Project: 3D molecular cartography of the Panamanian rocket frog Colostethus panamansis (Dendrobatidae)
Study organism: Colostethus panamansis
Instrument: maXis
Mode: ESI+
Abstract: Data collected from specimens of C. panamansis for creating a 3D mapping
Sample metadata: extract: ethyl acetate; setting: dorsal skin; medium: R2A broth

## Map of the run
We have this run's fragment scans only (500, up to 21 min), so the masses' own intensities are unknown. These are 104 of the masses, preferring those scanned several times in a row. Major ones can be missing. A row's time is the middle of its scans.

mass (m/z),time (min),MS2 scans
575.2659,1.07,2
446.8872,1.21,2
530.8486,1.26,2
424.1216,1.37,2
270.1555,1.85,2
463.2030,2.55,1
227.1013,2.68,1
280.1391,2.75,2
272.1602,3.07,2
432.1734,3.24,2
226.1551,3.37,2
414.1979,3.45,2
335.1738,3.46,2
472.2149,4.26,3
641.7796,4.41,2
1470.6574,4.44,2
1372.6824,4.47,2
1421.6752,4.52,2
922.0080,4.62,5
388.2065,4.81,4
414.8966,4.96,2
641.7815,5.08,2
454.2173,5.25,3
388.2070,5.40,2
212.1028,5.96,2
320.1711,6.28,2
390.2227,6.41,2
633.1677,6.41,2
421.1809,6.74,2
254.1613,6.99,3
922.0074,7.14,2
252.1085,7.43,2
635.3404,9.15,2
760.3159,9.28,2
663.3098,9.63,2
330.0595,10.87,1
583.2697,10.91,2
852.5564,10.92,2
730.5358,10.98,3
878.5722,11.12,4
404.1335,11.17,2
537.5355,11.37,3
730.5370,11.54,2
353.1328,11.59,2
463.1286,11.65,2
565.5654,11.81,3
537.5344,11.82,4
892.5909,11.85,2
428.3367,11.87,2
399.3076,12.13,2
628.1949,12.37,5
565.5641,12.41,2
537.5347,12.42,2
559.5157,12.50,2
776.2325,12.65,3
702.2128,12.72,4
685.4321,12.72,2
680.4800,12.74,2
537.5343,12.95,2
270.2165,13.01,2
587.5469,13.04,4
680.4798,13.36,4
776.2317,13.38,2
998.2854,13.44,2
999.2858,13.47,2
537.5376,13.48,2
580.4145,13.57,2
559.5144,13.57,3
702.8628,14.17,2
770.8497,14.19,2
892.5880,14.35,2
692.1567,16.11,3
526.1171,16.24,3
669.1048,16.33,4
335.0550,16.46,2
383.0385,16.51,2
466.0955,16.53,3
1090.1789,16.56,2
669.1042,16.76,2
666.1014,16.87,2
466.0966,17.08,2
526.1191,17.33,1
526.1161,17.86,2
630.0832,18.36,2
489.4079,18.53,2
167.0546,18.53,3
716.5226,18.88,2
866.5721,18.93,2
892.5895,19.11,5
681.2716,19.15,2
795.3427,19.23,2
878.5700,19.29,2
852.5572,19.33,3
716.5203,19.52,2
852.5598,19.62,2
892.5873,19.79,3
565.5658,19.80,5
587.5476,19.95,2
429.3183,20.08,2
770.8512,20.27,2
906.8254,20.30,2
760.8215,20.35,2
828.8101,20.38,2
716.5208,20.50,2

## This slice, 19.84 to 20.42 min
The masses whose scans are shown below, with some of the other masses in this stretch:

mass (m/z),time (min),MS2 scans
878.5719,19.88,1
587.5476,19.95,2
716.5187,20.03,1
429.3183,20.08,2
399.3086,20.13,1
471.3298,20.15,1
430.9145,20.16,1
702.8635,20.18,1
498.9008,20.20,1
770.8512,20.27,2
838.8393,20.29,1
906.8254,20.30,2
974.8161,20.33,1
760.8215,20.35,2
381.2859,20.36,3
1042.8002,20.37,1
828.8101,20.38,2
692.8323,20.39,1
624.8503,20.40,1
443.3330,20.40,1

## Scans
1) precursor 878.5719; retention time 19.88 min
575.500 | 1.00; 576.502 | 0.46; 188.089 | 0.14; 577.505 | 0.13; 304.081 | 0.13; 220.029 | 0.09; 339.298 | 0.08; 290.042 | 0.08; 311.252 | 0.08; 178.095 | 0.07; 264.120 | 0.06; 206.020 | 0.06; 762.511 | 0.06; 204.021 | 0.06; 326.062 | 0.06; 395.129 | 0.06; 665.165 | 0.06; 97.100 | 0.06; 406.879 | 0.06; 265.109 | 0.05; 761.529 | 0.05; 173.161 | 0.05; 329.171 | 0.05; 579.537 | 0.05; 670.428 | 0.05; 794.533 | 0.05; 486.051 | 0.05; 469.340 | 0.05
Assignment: Best ion formula, uncertain: C45H85NO13P+. Confidence 0.75.
Candidates for C45H84NO13P [M+H]+, with the chance of each:
- 0.04 CCCCCC=CCC=CCCCCCCCC(=O)OC(COC(=O)CCCCCCCCCCCCCCC)COP(=O)(O)OCCNC1OC(CO)C(O)C(O)C1O
- 0.04 CCCCCC=CCC=CCCCCCCCC(=O)OC(COC(=O)CCCCCCCCCCCCCCC)COP(=O)(O)OCCNCC1(O)OCC(O)C(O)C1O
- 0.92 not listed
Peak assignments:
- 97.100: C7H13+
- 206.020: C6H9NO5P+
- 329.171: C13H30O7P+
- 579.537: C37H71O4+
- 670.428: C32H65NO11P+

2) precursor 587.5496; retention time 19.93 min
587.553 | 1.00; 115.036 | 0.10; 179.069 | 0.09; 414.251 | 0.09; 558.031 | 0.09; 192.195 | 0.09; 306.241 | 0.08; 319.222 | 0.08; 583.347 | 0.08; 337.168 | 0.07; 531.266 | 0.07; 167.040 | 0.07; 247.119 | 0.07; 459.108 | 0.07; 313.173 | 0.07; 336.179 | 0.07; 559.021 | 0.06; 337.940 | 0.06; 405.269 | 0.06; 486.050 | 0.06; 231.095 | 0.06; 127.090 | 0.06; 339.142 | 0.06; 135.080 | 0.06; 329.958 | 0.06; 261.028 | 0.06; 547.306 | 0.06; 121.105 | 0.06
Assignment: Ion formula C36H72N2NaO2+; adduct and structure open. This ion alone may not settle the call.

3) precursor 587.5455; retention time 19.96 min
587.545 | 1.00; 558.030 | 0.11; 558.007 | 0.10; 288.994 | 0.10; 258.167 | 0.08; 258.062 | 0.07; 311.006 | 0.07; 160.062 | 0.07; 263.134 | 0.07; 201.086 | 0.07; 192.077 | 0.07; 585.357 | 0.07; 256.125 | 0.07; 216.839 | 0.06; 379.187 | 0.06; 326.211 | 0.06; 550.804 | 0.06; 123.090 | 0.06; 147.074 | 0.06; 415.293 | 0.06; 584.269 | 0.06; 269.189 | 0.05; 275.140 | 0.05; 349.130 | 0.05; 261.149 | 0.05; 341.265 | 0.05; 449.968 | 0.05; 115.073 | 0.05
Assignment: Ion formula C36H72N2NaO2+; adduct and structure open. This ion alone may not settle the call.

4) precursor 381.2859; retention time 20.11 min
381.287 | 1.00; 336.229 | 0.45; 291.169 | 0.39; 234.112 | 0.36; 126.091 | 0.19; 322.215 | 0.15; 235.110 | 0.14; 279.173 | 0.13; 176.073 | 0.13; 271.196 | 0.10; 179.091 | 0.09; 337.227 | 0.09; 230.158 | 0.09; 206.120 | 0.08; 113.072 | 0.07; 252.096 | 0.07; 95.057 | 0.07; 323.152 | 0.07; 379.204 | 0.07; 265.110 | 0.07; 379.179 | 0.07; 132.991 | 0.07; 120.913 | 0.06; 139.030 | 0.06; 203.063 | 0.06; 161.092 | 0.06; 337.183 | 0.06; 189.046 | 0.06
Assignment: Best ion formula, uncertain: C20H37N4O3+. This scan alone may not settle the call.

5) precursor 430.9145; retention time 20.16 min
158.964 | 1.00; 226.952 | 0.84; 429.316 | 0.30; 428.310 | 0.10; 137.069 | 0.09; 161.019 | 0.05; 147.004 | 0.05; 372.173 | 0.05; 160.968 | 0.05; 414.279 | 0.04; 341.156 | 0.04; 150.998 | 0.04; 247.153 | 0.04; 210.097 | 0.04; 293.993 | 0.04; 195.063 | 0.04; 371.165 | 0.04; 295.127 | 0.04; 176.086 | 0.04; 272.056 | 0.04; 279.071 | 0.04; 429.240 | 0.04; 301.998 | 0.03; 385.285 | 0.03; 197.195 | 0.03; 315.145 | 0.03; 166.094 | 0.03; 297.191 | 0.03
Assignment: Reads as salt cluster ion. Confidence 0.80.

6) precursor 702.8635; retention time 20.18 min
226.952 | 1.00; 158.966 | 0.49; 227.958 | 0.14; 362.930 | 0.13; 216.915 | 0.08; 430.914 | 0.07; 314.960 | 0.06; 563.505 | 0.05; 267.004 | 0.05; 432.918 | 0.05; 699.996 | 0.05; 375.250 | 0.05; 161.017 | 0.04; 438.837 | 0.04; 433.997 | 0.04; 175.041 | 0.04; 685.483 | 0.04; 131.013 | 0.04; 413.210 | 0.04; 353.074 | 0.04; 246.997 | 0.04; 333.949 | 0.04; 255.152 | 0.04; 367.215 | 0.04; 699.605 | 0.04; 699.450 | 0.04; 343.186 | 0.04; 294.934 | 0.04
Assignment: Reads as salt cluster ion. This scan alone may not settle the call. Confidence 0.69.

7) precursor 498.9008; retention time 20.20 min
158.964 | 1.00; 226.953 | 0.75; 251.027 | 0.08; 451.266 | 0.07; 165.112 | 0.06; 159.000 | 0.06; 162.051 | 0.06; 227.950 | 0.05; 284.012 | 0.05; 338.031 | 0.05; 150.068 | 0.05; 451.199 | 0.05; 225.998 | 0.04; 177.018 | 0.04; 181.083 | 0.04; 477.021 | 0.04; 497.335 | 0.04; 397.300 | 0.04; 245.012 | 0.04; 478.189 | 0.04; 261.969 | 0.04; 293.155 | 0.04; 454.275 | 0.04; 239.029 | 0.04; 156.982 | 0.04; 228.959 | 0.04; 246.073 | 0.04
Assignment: Reads as salt cluster ion. This scan alone may not settle the call. Confidence 0.76.

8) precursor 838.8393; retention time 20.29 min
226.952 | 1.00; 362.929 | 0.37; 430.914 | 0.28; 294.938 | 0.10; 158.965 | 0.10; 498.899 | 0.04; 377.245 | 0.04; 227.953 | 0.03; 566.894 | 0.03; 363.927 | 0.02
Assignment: Reads as salt cluster ion. Confidence 0.89.

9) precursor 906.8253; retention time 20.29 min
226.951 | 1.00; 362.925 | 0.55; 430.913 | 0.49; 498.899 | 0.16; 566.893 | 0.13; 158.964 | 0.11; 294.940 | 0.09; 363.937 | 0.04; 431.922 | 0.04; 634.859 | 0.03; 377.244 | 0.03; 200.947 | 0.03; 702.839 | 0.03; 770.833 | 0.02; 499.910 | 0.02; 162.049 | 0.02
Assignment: Reads as salt cluster ion. Confidence 0.90.

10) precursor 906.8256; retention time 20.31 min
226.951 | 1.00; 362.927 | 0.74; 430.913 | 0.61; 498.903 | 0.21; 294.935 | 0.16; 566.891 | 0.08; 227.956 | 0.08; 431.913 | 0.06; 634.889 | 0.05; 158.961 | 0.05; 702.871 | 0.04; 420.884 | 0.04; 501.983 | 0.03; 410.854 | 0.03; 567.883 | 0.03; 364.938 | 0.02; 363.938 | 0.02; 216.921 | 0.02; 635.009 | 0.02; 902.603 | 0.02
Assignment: Reads as salt cluster ion. Confidence 0.90.

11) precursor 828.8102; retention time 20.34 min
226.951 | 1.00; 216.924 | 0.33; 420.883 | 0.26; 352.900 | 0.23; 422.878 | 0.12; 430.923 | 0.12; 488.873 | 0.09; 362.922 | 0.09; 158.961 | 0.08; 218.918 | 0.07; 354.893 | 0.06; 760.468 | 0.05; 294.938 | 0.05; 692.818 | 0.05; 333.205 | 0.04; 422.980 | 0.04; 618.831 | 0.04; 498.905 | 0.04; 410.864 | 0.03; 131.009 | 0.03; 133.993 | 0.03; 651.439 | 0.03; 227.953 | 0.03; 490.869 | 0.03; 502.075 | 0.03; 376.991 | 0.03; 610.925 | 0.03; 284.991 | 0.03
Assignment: Likely salt cluster ion: C11H11O22ClNa13+. Confidence 0.58.

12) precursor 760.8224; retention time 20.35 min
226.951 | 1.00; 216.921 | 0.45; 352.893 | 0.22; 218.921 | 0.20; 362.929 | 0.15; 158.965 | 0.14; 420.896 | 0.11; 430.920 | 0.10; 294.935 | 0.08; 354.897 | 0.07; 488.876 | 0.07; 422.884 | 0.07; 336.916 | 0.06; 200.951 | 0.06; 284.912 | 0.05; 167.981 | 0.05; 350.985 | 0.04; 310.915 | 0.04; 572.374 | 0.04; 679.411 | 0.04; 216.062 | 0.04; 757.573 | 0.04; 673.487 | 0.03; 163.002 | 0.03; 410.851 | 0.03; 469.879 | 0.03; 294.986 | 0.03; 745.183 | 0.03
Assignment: Likely salt cluster ion: C10H10O20ClNa12+. Confidence 0.61.

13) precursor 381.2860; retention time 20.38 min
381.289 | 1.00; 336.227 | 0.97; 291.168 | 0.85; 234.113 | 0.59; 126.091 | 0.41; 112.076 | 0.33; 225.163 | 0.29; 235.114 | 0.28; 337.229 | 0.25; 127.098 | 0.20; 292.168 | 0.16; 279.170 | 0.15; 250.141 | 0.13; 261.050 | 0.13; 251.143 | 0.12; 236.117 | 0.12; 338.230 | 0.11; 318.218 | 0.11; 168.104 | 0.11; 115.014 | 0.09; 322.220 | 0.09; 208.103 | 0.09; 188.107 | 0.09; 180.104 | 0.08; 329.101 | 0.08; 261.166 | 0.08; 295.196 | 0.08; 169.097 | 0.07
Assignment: Likely formula C20H36N4O3 ([M+H]+, ion C20H37N4O3+). Confidence 0.77.
Peak assignments:
- 112.076: C6H10NO+
- 115.014: C3H3N2O3+
- 126.091: C7H12NO+
- 127.098: C5H11N4+
- 168.104: C9H14NO2+
- 169.097: C8H13N2O2+
- 180.104: C10H14NO2+
- 188.107: C12H14NO+
- 225.163: C17H21+
- 250.141: C14H20NO3+ (loss of C6H17N3)
- 279.170: C15H23N2O3+ (loss of C5H14N2)
- 318.218: C18H28N3O2+
- 336.227: C18H30N3O3+ (loss of C2H7N)
- 381.289: precursor

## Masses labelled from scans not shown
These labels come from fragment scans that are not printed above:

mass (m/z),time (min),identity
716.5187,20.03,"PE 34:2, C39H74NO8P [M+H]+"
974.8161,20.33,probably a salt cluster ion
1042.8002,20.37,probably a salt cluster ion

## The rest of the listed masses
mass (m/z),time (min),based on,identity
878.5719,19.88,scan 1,tentatively C45H85NO13P+
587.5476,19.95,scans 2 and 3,probably C36H72N2NaO2+
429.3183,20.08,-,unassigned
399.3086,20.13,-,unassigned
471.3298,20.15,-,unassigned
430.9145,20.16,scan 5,probably a salt cluster ion
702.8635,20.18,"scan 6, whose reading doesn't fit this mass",unassigned
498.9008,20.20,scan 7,probably a salt cluster ion
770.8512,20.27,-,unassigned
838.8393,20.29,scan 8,probably a salt cluster ion
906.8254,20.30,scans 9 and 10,probably a salt cluster ion
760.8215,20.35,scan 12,probably a salt cluster ion
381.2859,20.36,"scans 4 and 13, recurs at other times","probably C20H36N4O3 [M+H]+ (perhaps background, or a peak's tail)"
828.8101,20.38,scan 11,probably a salt cluster ion
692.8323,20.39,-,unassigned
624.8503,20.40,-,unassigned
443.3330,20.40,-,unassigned